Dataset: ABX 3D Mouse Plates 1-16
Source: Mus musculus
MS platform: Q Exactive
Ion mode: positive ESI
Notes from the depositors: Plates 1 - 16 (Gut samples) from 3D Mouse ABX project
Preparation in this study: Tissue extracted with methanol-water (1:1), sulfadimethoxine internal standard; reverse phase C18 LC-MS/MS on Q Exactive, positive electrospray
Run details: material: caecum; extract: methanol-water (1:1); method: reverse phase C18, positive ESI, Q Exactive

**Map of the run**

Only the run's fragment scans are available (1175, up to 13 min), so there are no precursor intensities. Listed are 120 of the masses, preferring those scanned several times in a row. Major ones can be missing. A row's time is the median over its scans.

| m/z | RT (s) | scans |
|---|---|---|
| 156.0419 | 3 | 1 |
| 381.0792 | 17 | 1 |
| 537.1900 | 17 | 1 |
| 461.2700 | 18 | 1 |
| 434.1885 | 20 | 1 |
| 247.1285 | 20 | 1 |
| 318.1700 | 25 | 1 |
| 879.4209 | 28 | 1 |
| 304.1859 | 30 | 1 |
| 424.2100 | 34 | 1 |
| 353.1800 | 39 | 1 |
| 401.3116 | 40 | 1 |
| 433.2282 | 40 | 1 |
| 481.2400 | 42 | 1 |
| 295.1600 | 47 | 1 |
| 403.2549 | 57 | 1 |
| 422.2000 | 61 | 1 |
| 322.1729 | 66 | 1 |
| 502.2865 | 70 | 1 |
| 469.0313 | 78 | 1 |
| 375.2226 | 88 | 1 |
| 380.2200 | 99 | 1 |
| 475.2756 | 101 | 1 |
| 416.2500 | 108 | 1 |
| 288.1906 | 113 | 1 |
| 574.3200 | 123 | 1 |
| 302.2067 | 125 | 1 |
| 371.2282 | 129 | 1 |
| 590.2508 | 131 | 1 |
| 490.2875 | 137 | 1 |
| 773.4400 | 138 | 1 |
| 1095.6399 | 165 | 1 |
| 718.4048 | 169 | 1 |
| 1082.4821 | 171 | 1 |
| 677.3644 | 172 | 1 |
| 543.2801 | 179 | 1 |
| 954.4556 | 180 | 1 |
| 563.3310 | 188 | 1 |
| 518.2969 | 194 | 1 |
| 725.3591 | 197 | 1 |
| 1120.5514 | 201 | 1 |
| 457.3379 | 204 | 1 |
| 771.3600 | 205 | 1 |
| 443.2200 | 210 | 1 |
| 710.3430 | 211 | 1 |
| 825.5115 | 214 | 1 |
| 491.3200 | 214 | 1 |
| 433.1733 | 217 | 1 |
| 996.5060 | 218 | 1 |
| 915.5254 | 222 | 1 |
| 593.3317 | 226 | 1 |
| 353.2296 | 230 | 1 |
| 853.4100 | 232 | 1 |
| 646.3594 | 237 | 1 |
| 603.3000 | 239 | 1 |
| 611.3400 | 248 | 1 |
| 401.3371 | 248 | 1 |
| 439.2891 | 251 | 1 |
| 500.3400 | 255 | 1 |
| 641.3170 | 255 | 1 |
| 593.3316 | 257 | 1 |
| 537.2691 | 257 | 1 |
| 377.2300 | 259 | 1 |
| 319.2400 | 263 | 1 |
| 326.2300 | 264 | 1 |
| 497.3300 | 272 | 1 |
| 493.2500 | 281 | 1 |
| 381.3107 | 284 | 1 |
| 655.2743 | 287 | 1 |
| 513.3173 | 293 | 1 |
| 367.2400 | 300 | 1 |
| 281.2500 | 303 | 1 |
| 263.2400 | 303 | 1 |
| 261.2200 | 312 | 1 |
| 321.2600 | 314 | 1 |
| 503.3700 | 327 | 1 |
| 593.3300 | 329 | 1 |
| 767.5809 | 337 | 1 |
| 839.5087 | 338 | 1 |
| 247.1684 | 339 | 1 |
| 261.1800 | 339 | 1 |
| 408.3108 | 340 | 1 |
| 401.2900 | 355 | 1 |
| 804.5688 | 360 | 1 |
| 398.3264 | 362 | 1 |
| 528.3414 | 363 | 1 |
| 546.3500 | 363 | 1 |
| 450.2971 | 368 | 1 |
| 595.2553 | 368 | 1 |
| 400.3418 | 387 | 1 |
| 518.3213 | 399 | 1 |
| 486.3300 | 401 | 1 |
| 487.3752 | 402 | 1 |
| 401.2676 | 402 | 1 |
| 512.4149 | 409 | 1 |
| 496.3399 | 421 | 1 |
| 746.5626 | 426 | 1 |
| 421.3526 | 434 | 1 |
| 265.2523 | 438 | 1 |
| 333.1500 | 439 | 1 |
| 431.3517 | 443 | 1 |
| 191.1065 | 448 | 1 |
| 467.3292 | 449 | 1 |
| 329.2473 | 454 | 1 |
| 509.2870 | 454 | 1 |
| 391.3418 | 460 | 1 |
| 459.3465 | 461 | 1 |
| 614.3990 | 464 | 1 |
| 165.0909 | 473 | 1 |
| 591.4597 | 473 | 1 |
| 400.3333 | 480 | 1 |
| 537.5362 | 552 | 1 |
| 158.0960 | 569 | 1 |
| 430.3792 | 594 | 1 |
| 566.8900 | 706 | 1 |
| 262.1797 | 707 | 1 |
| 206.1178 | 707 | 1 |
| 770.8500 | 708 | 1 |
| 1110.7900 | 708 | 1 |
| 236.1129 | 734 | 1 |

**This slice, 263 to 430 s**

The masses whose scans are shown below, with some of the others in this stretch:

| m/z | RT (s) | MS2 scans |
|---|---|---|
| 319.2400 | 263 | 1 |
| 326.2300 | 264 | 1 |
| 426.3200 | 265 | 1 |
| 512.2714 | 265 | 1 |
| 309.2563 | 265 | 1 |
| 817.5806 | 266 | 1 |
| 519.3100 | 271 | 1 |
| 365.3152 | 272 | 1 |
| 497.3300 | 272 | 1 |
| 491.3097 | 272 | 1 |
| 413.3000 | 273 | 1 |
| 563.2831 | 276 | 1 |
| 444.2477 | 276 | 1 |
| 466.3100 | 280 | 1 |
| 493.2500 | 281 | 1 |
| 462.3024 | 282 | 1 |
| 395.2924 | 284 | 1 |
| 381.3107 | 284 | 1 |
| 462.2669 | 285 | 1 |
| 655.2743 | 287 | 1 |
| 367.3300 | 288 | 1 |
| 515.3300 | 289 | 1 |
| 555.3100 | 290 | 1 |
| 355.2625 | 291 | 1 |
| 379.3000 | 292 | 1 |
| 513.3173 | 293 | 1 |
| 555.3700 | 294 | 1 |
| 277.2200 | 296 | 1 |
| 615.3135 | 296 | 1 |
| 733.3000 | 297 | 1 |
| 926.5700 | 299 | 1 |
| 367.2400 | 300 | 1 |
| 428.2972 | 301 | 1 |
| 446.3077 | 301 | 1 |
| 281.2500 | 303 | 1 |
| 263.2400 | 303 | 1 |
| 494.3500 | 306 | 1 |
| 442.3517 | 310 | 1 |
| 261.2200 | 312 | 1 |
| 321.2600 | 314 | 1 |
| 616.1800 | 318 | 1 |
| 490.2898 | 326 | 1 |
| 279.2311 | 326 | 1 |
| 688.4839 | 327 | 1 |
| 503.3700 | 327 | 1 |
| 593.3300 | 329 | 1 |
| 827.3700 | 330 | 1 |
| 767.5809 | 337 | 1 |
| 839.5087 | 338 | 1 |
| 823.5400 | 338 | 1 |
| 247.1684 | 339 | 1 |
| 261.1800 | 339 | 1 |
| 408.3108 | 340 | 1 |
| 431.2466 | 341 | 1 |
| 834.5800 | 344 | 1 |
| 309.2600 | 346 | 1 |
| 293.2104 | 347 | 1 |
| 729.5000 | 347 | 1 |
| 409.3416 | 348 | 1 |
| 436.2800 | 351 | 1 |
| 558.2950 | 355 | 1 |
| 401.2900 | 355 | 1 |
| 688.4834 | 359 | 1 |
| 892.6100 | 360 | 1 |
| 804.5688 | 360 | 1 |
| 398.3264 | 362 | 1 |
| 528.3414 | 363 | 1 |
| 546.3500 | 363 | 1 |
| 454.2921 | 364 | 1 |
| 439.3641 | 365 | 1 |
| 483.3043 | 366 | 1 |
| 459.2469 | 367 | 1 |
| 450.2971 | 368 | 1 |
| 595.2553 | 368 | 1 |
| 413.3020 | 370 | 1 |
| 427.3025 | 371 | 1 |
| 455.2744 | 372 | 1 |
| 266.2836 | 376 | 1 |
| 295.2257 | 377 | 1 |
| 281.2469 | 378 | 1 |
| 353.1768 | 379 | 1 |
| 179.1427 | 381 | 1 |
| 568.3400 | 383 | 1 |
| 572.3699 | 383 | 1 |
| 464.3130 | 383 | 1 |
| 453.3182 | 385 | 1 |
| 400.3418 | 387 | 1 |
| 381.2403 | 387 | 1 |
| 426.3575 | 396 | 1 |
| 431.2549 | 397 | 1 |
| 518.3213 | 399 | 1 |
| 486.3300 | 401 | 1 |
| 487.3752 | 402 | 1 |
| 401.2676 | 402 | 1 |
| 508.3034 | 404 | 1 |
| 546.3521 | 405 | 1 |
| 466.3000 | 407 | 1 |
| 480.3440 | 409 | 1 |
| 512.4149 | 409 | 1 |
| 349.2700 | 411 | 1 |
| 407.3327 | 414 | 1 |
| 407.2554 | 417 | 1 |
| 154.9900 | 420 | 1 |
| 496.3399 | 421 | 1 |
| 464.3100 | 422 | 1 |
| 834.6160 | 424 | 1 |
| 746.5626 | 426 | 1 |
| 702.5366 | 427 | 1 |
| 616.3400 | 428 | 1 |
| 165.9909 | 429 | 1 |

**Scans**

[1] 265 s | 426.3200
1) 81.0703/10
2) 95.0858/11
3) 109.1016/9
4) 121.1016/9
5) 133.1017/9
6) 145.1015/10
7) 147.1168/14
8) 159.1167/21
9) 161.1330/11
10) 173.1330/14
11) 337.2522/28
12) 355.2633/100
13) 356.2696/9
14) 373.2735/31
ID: [M+NH4]+ of C24H40O5, probably Muricholic acid, CC(CCC(=O)O)C1CCC2C3C(O)C(O)C4CC(O)CCC4(C)C3CCC12C. Class: Steroids and steroid derivatives.
Ranked candidates for C24H40O5 [M+NH4]+: Muricholic acid, CC(CCC(=O)O)C1CCC2C3C(O)C(O)C4CC(O)CCC4(C)C3CCC12C, p=0.73; CC(CCC(=O)O)C1CCC2C3C(O)CC4CC(O)CCC4(C)C3C(O)CC12C, p=0.05; none of these, p=0.22
Annotated peaks: 81.0703: C6H9+; 95.0858: C7H11+; 109.1016: C8H13+; 121.1016: C9H13+; 133.1017: C10H13+; 145.1015: C11H13+; 147.1168: C11H15+; 159.1167: C12H15+; 161.1330: C12H17+; 173.1330: C13H17+; 337.2522: C24H33O+; 355.2633: C24H35O2+; 373.2735: C24H37O3+

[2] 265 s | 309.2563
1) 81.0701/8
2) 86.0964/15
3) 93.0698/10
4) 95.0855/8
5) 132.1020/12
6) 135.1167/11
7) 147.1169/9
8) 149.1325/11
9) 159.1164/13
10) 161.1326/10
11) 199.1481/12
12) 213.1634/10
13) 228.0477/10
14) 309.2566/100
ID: By mass alone: 161.1326 C12H17+, 159.1164 C12H15+, 149.1325 C11H17+, 147.1169 C11H15+, 135.1167 C10H15+, 95.0855 C7H11+, 93.0698 C7H9+, 86.0964 C5H12N+, 81.0701 C6H9+. No confident formula. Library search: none.

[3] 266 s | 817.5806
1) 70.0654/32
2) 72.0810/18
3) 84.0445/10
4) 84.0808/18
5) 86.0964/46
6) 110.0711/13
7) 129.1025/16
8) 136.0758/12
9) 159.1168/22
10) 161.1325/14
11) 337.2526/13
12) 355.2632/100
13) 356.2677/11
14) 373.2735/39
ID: Elutes with scan 1, and together they fit one molecule, C24H40O5, as [M+NH4]+ there and [2M+H]+ here. Going by this scan only: By mass alone: 161.1325 C12H17+, 159.1168 C12H15+, 136.0758 C8H10NO+, 110.0711 C5H8N3+, 86.0964 C5H12N+, 84.0808 C5H10N+, 84.0445 C4H6NO+, 72.0810 C4H10N+, 70.0654 C4H8N+. No confident formula. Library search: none.

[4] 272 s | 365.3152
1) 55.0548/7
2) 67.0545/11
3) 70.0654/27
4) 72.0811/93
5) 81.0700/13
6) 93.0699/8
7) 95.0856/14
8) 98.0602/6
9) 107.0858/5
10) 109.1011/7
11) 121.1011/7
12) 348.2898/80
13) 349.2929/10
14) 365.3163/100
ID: Tentatively the lipid FA 18:3;O amide of putrescine (C22H40N2O2, [M+H]+).
Annotated peaks: 55.0548: C4H7+; 67.0545: C5H7+; 70.0654: C4H8N+; 72.0811: C4H10N+; 81.0700: C6H9+; 93.0699: C7H9+; 95.0856: C7H11+; 98.0602: C5H8NO+; 107.0858: C8H11+; 109.1011: C8H13+; 121.1011: C9H13+; 348.2898: C22H38NO2+; 365.3163: C22H41N2O2+ (precursor)

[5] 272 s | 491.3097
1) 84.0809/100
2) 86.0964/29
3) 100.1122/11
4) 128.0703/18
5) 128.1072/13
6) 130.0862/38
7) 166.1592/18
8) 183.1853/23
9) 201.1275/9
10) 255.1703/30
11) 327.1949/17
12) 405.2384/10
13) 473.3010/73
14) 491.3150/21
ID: Best ion formula, uncertain: C27H43N2O6+.
Annotated peaks: 84.0809: C5H10N+; 86.0964: C5H12N+; 100.1122: C6H14N+; 128.0703: C6H10NO2+; 128.1072: C7H14NO+; 130.0862: C6H12NO2+; 166.1592: C11H20N+; 183.1853: C11H23N2+; 201.1275: C14H17O+; 255.1703: C13H23N2O3+; 327.1949: C21H27O3+; 405.2384: C22H33N2O5+; 473.3010: C27H41N2O5+; 491.3150: C27H43N2O6+ (precursor)

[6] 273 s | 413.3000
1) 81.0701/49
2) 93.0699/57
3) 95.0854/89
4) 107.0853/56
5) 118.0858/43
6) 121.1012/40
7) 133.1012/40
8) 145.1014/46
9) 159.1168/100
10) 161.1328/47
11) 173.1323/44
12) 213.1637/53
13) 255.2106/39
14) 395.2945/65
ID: By mass alone: 173.1323 C13H17+, 161.1328 C12H17+, 159.1168 C12H15+, 145.1014 C11H13+, 133.1012 C10H13+, 121.1012 C9H13+, 118.0858 C5H12NO2+, 107.0853 C8H11+, 95.0854 C7H11+, 93.0699 C7H9+, 81.0701 C6H9+. No confident formula. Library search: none.

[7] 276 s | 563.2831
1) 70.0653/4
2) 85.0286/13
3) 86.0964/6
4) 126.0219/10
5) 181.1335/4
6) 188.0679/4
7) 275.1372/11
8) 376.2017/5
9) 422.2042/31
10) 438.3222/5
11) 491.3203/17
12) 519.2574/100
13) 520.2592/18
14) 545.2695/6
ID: Best ion formula, uncertain: C29H40N4NaO6+. This ion alone may not settle the call.
Annotated peaks: 70.0653: C4H8N+; 85.0286: C4H5O2+; 86.0964: C5H12N+; 188.0679: C9H11NNaO2+; 275.1372: C13H20N2NaO3+; 376.2017: C23H26N3O2+; 422.2042: C22H29N3NaO4+; 519.2574: C27H36N4NaO5+

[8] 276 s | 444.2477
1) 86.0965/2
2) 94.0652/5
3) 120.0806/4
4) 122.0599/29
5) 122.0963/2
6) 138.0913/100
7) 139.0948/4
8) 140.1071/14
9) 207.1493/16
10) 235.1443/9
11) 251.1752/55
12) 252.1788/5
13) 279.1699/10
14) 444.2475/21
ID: By mass alone: 140.1071 C8H14NO+, 138.0913 C8H12NO+, 122.0599 C7H8NO+. Formula candidates: C24H34N3O5+ 0.15. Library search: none.

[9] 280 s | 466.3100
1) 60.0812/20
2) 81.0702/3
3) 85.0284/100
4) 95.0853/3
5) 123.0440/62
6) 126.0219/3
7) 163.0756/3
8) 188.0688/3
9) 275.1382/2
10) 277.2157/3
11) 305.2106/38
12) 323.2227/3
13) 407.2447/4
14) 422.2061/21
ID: By mass alone: 123.0440 C7H7O2+, 85.0284 C4H5O2+, 60.0812 C3H10N+. No confident formula. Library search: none.

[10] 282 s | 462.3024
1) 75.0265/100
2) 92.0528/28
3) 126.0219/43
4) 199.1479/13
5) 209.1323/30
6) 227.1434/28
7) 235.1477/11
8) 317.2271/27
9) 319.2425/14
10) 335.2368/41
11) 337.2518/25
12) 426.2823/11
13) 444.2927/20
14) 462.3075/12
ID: Formula only (level 4): ion C27H44NO3S+; adduct uncertain.
Annotated peaks: 75.0265: C3H7S+; 92.0528: C3H10NS+; 126.0219: C2H8NO3S+; 199.1479: C15H19+; 209.1323: C16H17+; 227.1434: C16H19O+; 235.1477: C18H19+; 317.2271: C24H29+; 319.2425: C24H31+; 335.2368: C24H31O+; 337.2518: C24H33O+; 426.2823: C27H40NOS+; 444.2927: C27H42NO2S+; 462.3075: C27H44NO3S+ (precursor)

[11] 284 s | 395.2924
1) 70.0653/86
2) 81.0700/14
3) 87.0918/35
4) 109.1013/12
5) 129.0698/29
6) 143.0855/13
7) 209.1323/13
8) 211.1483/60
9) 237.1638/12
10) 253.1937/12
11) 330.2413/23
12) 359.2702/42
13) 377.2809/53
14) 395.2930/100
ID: By mass alone: 143.0855 C11H11+, 129.0698 C10H9+, 109.1013 C8H13+, 87.0918 C4H11N2+, 81.0700 C6H9+, 70.0653 C4H8N+. No confident formula. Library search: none.

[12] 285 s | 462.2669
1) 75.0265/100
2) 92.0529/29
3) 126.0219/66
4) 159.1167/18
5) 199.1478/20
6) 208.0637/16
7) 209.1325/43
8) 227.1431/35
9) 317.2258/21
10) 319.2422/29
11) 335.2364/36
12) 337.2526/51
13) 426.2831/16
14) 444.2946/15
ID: Best ion formula, uncertain: C26H40NO4S+. Possibly formed in the source.
Annotated peaks: 75.0265: C3H7S+; 92.0529: C3H10NS+; 126.0219: C2H8NO3S+; 159.1167: C12H15+; 199.1478: C15H19+; 208.0637: C7H14NO4S+; 209.1325: C16H17+; 227.1431: C16H19O+; 317.2258: C24H29+; 319.2422: C24H31+; 335.2364: C24H31O+; 337.2526: C24H33O+

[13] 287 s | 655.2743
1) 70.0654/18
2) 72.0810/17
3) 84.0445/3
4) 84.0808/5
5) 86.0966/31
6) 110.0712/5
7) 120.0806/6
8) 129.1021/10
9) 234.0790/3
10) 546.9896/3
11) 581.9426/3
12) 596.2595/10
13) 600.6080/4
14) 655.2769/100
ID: Best ion formula, uncertain: C36H39N4O8+. This scan alone may not settle the call.
Annotated peaks: 70.0654: C4H8N+; 72.0810: C4H10N+; 84.0445: C4H6NO+; 84.0808: C5H10N+; 86.0966: C5H12N+; 110.0712: C5H8N3+; 120.0806: C8H10N+; 655.2769: C36H39N4O8+ (precursor)

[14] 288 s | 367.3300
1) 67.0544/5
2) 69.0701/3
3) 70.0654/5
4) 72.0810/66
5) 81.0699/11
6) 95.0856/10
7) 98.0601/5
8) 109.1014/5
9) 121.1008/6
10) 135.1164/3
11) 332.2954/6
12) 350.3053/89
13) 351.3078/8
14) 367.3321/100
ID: Tentatively the lipid FA 18:2;O amide of putrescine (C22H42N2O2, [M+H]+).
Annotated peaks: 67.0544: C5H7+; 70.0654: C4H8N+; 72.0810: C4H10N+; 81.0699: C6H9+; 95.0856: C7H11+; 98.0601: C5H8NO+; 109.1014: C8H13+; 121.1008: C9H13+; 332.2954: C22H38NO+; 350.3053: C22H40NO2+; 367.3321: C22H43N2O2+ (precursor)

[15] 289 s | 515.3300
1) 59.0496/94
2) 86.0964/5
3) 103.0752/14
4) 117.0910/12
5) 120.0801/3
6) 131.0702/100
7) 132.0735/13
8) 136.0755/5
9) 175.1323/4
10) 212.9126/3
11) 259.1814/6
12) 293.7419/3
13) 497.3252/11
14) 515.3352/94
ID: By mass alone: 131.0702 C6H11O3+, 117.0910 C6H13O2+, 103.0752 C5H11O2+, 59.0496 C3H7O+. Formula candidates: C30H47N2O3S+ 0.09. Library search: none.

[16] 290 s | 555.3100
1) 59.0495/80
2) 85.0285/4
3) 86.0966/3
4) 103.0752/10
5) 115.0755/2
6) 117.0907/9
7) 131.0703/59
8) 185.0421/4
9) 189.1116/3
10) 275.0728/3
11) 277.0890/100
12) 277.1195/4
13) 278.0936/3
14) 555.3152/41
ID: By mass alone: 131.0703 C6H11O3+, 117.0907 C6H13O2+, 103.0752 C5H11O2+, 59.0495 C3H7O+. No confident formula. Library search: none.

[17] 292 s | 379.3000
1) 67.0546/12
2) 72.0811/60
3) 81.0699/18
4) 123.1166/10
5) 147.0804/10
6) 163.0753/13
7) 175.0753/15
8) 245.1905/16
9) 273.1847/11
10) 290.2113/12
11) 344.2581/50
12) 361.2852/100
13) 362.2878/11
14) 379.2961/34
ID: By mass alone: 123.1166 C9H15+, 81.0699 C6H9+, 72.0811 C4H10N+, 67.0546 C5H7+. No confident formula. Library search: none.

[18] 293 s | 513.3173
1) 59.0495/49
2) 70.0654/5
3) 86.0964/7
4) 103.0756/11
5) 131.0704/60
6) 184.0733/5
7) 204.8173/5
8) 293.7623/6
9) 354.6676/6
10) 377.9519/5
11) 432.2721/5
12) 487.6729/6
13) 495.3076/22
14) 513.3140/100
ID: Losses from the precursor: H2O to 495.3076. By mass alone: 131.0704 C6H11O3+, 103.0756 C5H11O2+, 86.0964 C5H12N+, 70.0654 C4H8N+, 59.0495 C3H7O+. Formula candidates: C26H45N2O8+ 0.44. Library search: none.

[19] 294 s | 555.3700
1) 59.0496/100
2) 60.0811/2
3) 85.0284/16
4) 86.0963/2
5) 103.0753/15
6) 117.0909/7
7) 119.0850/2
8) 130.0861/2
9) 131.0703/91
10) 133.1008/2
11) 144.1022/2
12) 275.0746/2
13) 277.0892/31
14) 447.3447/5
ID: Likely formula C27H54O11 ([M+H]+, ion C27H55O11+).
Ranked candidates for C27H54O11 [M+H]+: CC(O)COC(C)COC(C)COC(C)COC(C)COC(C)COC(C)COC(C)COCCC(=O)O, p=0.15; CC(O)COC(C)COC(C)COC(C)C(=O)OC(C)COC(C)COC(C)COC(C)COC(C)CO, p=0.15; CC(O)COC(C)COC(C)COC(C)COC(C)COC(C)COC(C)COC(C)COC(C)C(=O)O (in silico), p=0.14; none of these, p=0.56
Annotated peaks: 59.0496: C3H7O+; 85.0284: C4H5O2+; 103.0753: C5H11O2+; 117.0909: C6H13O2+; 131.0703: C6H11O3+

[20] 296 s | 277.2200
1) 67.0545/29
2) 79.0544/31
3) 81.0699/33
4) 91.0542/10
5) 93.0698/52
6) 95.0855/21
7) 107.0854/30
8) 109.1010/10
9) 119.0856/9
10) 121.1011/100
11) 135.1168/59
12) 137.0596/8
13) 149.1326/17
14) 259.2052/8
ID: By mass alone: 67.0545 C5H7+. No confident formula. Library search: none.

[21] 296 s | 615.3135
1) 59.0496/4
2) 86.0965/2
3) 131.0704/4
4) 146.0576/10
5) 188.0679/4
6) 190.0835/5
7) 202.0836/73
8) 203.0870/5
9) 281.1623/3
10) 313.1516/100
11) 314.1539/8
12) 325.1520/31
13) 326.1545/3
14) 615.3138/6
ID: [M+Na]+ of C33H44N4O6, probably Urobilinogen, CCC1=C(C)C(Cc2[nH]c(Cc3[nH]c(CC4NC(=O)C(C)=C4CC)c(C)c3CCC(=O)O)c(CCC(=O)O)c2C)NC1=O. Class: Tetrapyrroles and derivatives.
Ranked candidates for C33H44N4O6 [M+Na]+: Urobilinogen, CCC1=C(C)C(Cc2[nH]c(Cc3[nH]c(CC4NC(=O)C(C)=C4CC)c(C)c3CCC(=O)O)c(CCC(=O)O)c2C)NC1=O, p=0.74; CCC1=C(C)C(Cc2[nH]c(Cc3[nH]c(CC4NC(=O)C(CC)=C4C)c(C)c3CCC(=O)O)c(CCC(=O)O)c2C)NC1=O, p=0.08; none of these, p=0.18
Annotated peaks: 131.0704: C6H11O3+; 146.0576: C7H9NNaO+; 188.0679: C9H11NNaO2+; 190.0835: C9H13NNaO2+; 202.0836: C10H13NNaO2+; 325.1520: C17H22N2NaO3+; 615.3138: C33H44N4NaO6+ (precursor)

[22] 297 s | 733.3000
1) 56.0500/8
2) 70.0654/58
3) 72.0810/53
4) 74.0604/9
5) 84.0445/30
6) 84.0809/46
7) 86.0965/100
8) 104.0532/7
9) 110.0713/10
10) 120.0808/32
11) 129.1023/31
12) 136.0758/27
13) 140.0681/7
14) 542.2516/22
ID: By mass alone: 136.0758 C8H10NO+, 120.0808 C8H10N+, 110.0713 C5H8N3+, 86.0965 C5H12N+, 84.0809 C5H10N+, 84.0445 C4H6NO+, 74.0604 C3H8NO+, 72.0810 C4H10N+, 70.0654 C4H8N+, 56.0500 C3H6N+. No confident formula. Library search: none.

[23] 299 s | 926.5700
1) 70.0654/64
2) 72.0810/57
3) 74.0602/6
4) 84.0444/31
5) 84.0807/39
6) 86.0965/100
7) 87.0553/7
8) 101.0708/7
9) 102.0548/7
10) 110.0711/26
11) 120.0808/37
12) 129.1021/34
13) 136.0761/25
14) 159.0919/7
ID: By mass alone: 159.0919 C10H11N2+, 136.0761 C8H10NO+, 120.0808 C8H10N+, 110.0711 C5H8N3+, 102.0548 C4H8NO2+, 101.0708 C4H9N2O+, 87.0553 C3H7N2O+, 86.0965 C5H12N+, 84.0807 C5H10N+, 84.0444 C4H6NO+, 74.0602 C3H8NO+, 72.0810 C4H10N+, 70.0654 C4H8N+. No confident formula. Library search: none.

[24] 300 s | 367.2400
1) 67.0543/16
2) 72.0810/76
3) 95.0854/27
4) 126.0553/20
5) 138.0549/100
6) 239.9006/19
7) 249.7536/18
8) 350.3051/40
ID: By mass alone: 138.0549 C7H8NO2+, 126.0553 C6H8NO2+, 95.0854 C7H11+, 72.0810 C4H10N+, 67.0543 C5H7+. No confident formula. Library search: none.

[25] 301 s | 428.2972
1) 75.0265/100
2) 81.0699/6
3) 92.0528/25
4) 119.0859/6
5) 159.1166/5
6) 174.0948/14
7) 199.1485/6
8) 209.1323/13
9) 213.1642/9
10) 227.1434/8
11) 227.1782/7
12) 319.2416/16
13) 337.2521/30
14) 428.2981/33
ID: Best ion formula, uncertain: C27H42NOS+.
Annotated peaks: 75.0265: C3H7S+; 81.0699: C6H9+; 92.0528: C3H10NS+; 119.0859: C9H11+; 159.1166: C12H15+; 174.0948: C8H16NOS+; 199.1485: C15H19+; 209.1323: C16H17+; 213.1642: C16H21+; 227.1434: C16H19O+; 319.2416: C24H31+; 337.2521: C24H33O+; 428.2981: C27H42NOS+ (precursor)

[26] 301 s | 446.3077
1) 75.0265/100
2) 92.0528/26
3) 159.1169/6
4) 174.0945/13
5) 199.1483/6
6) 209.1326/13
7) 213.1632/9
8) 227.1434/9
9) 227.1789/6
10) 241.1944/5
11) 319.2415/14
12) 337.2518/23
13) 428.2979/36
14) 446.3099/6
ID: Best ion formula, uncertain: C27H44NO2S+.
Ranked candidates: CSCCNC(=O)CCC(C)C1CCC2C3C(O)C(O)C4CC(O)CCC4(C)C3CCC12C as [M+H-2H2O]+, p=0.17; CSCCNC(=O)CCC(C)C1CCC2C3C(O)CC4CC(=O)CCC4(C)C3CCC12C as [M+H-H2O]+ (in silico), p=0.06; none of these, p=0.77
Annotated peaks: 75.0265: C3H7S+; 92.0528: C3H10NS+; 159.1169: C12H15+; 174.0945: C8H16NOS+; 199.1483: C15H19+; 209.1326: C16H17+; 213.1632: C16H21+; 227.1434: C16H19O+; 227.1789: C17H23+; 241.1944: C18H25+; 319.2415: C24H31+; 337.2518: C24H33O+; 428.2979: C27H42NOS+; 446.3099: C27H44NO2S+ (precursor)

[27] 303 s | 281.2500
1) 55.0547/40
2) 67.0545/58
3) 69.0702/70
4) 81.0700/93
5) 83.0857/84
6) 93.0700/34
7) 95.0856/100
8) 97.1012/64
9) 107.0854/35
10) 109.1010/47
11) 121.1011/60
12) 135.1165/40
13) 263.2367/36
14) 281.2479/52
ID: By mass alone: 81.0700 C6H9+, 69.0702 C5H9+, 67.0545 C5H7+, 55.0547 C4H7+. No confident formula. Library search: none.

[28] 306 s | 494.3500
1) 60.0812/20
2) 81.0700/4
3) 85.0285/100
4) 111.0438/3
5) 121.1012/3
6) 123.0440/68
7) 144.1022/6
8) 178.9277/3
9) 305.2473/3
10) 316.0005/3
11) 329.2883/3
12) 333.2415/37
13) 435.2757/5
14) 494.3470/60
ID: Likely formula C28H47NO6 ([M+H]+, ion C28H48NO6+). Class: Fatty Acyls.
Ranked candidates for C28H47NO6 [M+H]+: C[N+](C)(C)CC(CC(=O)[O-])OC(=O)CCCCCCCCCCCCCCc1cc(O)cc(O)c1 (in silico), p=0.20; none of these, p=0.80
Annotated peaks: 60.0812: C3H10N+; 81.0700: C6H9+; 85.0285: C4H5O2+; 123.0440: C7H7O2+; 144.1022: C7H14NO2+; 333.2415: C21H33O3+; 435.2757: C25H39O6+; 494.3470: C28H48NO6+ (precursor)

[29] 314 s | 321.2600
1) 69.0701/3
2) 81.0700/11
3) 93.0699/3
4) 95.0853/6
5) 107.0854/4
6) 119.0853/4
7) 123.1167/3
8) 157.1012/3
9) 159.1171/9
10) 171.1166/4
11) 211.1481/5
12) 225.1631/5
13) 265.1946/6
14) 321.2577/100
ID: By mass alone: 123.1167 C9H15+, 119.0853 C9H11+, 107.0854 C8H11+, 95.0853 C7H11+, 93.0699 C7H9+, 81.0700 C6H9+, 69.0701 C5H9+. No confident formula. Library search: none.

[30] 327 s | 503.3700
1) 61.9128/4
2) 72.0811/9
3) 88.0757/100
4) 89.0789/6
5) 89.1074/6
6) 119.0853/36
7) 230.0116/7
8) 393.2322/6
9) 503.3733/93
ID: By mass alone: 119.0853 C9H11+, 89.1074 C4H13N2+, 88.0757 C4H10NO+, 72.0811 C4H10N+. No confident formula. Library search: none.

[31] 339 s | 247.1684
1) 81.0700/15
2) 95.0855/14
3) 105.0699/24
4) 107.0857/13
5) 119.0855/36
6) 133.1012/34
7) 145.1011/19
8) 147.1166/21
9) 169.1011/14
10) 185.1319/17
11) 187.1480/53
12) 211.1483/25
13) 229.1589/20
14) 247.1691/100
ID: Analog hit: 7-methylidene-10-oxo-4-propan-2-ylundec-5-enoic acid | C=C(C=CC(CCC(=O)O)C(C)C)CCC(C)=O | [M+H-H2O]+ | delta +12.0000 | +C. Ion formula C16H23O2+. Treat the relationship as a lead only.
Annotated peaks: 81.0700: C6H9+; 95.0855: C7H11+; 105.0699: C8H9+; 107.0857: C8H11+; 119.0855: C9H11+; 133.1012: C10H13+; 145.1011: C11H13+; 147.1166: C11H15+; 169.1011: C13H13+; 185.1319: C14H17+; 187.1480: C14H19+; 211.1483: C16H19+; 229.1589: C16H21O+; 247.1691: C16H23O2+ (precursor)

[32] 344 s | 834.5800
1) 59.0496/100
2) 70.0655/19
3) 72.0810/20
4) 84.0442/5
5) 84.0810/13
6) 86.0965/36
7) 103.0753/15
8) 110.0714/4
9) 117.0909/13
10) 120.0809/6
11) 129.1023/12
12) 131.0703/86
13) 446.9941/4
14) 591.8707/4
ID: By mass alone: 131.0703 C6H11O3+, 120.0809 C8H10N+, 117.0909 C6H13O2+, 103.0753 C5H11O2+, 86.0965 C5H12N+, 84.0810 C5H10N+, 72.0810 C4H10N+, 70.0655 C4H8N+, 59.0496 C3H7O+. No confident formula. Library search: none.

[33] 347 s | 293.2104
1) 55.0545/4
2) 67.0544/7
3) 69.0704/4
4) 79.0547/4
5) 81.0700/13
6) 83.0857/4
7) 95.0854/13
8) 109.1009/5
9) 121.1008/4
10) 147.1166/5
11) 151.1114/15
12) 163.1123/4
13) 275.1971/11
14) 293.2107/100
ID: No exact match. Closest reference: FA 17:2;O ([M+H-H2O]+ 265.2162), shifted by +27.9949 (+CO). That gives C18H29O3+. The scaffold is a hypothesis.
Annotated peaks: 55.0545: C4H7+; 67.0544: C5H7+; 69.0704: C5H9+; 79.0547: C6H7+; 81.0700: C6H9+; 83.0857: C6H11+; 95.0854: C7H11+; 109.1009: C8H13+; 121.1008: C9H13+; 147.1166: C11H15+; 151.1114: C10H15O+; 163.1123: C11H15O+; 293.2107: C18H29O3+ (precursor)

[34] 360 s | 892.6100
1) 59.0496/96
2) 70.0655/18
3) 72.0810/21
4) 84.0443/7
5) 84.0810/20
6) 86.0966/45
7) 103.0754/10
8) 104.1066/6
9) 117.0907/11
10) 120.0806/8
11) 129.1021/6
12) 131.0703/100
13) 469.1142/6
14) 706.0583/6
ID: By mass alone: 131.0703 C6H11O3+, 120.0806 C8H10N+, 117.0907 C6H13O2+, 104.1066 C5H14NO+, 103.0754 C5H11O2+, 86.0966 C5H12N+, 84.0810 C5H10N+, 84.0443 C4H6NO+, 72.0810 C4H10N+, 70.0655 C4H8N+, 59.0496 C3H7O+. No confident formula. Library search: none.

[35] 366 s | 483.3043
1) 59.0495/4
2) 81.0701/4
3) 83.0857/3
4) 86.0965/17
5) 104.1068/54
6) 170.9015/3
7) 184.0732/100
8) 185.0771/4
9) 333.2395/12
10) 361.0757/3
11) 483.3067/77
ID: By mass alone: 104.1068 C5H14NO+, 86.0965 C5H12N+. No confident formula. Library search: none.

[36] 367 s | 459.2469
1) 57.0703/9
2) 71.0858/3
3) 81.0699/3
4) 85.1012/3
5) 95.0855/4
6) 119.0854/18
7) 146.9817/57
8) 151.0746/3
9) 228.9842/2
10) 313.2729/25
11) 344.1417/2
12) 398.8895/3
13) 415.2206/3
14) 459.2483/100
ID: The ion is C21H41NaO7P+. Possibly formed in the source.
Annotated peaks: 57.0703: C4H9+; 71.0858: C5H11+; 81.0699: C6H9+; 85.1012: C6H13+; 95.0855: C7H11+; 119.0854: C9H11+; 146.9817: C2H5NaO4P+; 151.0746: C9H11O2+; 313.2729: C19H37O3+; 415.2206: C19H37NaO6P+; 459.2483: C21H41NaO7P+ (precursor)

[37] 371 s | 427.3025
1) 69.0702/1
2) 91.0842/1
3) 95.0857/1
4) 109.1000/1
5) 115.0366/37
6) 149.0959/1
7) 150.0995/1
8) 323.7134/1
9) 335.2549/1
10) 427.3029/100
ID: Likely formula C22H44O6 ([M+Na]+, ion C22H44NaO6+).
Annotated peaks: 115.0366: C3H8NaO3+; 335.2549: C19H36NaO3+; 427.3029: C22H44NaO6+ (precursor)

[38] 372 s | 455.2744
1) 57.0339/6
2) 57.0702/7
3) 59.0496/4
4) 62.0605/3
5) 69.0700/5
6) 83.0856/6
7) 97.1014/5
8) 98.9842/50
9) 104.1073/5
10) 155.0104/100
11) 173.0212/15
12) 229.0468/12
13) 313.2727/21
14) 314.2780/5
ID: Likely formula C21H43O8P ([M+H]+, ion C21H44O8P+). Class: Glycerophospholipids.
Annotated peaks: 57.0339: C3H5O+; 57.0702: C4H9+; 59.0496: C3H7O+; 69.0700: C5H9+; 83.0856: C6H11+; 97.1014: C7H13+; 98.9842: H4O4P+; 155.0104: C3H8O5P+; 173.0212: C3H10O6P+; 229.0468: C6H14O7P+; 313.2727: C19H37O3+

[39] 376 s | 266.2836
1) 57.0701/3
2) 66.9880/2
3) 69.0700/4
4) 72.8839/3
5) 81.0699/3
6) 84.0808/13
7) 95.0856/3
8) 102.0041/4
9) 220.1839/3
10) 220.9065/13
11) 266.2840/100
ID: The ion is C18H36N+. Possibly formed in the source.
Annotated peaks: 57.0701: C4H9+; 69.0700: C5H9+; 81.0699: C6H9+; 84.0808: C5H10N+; 95.0856: C7H11+; 266.2840: C18H36N+ (precursor)

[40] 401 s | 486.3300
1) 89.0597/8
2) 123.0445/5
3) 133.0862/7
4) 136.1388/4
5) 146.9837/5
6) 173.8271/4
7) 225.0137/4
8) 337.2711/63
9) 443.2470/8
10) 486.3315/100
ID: By mass alone: 133.0862 C6H13O3+, 123.0445 C7H7O2+, 89.0597 C4H9O2+. No confident formula. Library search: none.

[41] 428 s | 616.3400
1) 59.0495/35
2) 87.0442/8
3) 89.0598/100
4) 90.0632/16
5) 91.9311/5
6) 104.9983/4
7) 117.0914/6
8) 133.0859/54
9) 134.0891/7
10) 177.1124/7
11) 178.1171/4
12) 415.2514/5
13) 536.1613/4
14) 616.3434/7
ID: By mass alone: 133.0859 C6H13O3+, 117.0914 C6H13O2+, 89.0598 C4H9O2+, 87.0442 C4H7O2+, 59.0495 C3H7O+. No confident formula. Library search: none.

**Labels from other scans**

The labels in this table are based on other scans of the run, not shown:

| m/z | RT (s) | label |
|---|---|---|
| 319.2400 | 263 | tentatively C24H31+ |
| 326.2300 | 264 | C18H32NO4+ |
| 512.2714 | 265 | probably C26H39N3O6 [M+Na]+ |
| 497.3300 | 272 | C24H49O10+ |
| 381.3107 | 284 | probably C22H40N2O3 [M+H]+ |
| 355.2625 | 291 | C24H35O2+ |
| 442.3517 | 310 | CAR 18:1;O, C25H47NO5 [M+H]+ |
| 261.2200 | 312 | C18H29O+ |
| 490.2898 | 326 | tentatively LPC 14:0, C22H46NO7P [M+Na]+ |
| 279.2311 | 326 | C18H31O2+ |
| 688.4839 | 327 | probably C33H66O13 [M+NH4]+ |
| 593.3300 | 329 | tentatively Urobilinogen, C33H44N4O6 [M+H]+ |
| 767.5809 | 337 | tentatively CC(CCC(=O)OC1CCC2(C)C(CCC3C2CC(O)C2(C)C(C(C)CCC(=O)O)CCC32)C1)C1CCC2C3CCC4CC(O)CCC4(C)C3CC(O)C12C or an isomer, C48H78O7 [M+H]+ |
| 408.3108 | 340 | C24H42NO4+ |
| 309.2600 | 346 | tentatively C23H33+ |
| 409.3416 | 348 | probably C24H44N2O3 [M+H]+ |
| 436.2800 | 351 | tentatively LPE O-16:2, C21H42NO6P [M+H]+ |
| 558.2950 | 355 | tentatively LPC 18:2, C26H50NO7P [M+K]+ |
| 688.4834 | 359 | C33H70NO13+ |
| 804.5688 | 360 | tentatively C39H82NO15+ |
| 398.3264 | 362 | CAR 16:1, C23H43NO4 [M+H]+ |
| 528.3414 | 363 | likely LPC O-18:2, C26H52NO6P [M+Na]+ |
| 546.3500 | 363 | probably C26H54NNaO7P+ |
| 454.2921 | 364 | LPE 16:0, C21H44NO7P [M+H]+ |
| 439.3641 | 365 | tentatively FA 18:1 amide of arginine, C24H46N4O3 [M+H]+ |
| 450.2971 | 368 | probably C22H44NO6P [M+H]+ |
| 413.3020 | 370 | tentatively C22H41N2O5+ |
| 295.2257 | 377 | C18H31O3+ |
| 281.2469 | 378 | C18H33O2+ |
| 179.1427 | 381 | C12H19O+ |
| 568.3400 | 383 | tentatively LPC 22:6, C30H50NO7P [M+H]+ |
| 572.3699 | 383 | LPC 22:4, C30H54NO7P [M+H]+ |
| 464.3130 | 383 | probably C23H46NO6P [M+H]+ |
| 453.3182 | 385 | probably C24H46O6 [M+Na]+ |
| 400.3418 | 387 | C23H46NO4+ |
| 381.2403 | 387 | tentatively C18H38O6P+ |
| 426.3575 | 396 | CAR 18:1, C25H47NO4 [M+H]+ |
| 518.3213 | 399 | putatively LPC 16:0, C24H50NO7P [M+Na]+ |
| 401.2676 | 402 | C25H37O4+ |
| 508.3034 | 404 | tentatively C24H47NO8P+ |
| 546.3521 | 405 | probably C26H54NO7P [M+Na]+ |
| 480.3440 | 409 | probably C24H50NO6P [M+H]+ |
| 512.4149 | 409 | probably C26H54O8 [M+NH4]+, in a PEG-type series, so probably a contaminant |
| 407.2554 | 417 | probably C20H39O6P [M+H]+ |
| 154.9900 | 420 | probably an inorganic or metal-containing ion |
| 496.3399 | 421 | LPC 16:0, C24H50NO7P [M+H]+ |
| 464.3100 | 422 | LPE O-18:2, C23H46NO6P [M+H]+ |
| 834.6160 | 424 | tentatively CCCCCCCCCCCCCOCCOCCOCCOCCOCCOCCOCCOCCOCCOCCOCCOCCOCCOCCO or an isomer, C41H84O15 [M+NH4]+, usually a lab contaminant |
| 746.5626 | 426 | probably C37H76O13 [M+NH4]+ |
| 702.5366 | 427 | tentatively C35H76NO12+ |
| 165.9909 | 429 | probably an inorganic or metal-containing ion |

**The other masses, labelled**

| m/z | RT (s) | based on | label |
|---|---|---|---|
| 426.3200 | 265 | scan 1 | likely Muricholic acid, C24H40O5 [M+NH4]+ |
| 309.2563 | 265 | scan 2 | unknown |
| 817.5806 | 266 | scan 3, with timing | probably [2M+H]+ of the molecule that gives 426.3200 (likely Muricholic acid) |
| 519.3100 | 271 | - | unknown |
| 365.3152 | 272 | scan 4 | tentatively FA 18:3;O amide of putrescine, C22H40N2O2 [M+H]+ |
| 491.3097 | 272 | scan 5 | tentatively C27H43N2O6+ |
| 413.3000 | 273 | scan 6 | unknown |
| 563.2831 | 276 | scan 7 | tentatively C29H40N4NaO6+ |
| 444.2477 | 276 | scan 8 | unknown |
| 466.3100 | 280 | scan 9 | unknown |
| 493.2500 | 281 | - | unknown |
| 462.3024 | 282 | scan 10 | C27H44NO3S+ |
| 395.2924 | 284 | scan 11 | unknown |
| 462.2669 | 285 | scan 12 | tentatively C26H40NO4S+ |
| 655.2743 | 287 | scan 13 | tentatively C36H39N4O8+ |
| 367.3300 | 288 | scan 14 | tentatively FA 18:2;O amide of putrescine, C22H42N2O2 [M+H]+ |
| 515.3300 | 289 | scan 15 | unknown |
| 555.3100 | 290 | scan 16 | unknown |
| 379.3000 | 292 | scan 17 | unknown |
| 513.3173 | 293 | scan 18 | unknown |
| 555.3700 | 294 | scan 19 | probably C27H54O11 [M+H]+ |
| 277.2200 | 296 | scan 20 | unknown |
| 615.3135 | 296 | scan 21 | likely Urobilinogen, C33H44N4O6 [M+Na]+ |
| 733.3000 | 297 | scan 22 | unknown |
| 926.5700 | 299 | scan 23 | unknown |
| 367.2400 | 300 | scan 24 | unknown |
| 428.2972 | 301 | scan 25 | tentatively C27H42NOS+ |
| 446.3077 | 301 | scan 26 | tentatively C27H44NO2S+ |
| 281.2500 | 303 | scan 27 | unknown |
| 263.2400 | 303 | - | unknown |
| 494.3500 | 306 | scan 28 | probably C28H47NO6 [M+H]+ |
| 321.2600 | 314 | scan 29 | unknown |
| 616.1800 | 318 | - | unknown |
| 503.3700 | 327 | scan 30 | unknown |
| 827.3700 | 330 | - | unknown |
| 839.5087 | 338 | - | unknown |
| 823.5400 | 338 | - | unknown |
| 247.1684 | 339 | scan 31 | C16H23O2+ |
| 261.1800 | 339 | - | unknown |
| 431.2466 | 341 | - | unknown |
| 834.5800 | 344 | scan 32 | unknown |
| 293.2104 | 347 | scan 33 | C18H29O3+ |
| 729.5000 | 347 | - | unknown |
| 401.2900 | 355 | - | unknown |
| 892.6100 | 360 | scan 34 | unknown |
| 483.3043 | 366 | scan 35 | unknown |
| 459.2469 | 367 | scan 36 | probably C21H41NaO7P+ |
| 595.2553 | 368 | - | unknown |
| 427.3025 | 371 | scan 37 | probably C22H44O6 [M+Na]+ |
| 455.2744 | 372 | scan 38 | probably C21H43O8P [M+H]+ |
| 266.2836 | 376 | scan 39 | C18H36N+ |
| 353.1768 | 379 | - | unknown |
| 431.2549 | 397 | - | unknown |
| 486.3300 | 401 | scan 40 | unknown |
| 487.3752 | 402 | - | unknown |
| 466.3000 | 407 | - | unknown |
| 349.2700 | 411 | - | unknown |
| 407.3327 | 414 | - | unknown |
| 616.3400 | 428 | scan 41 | unknown |

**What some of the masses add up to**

- At 265 s, 2 masses probably come from one molecule, likely Muricholic acid (C24H40O5): 426.3200 [M+NH4]+ and 817.5806 [2M+H]+.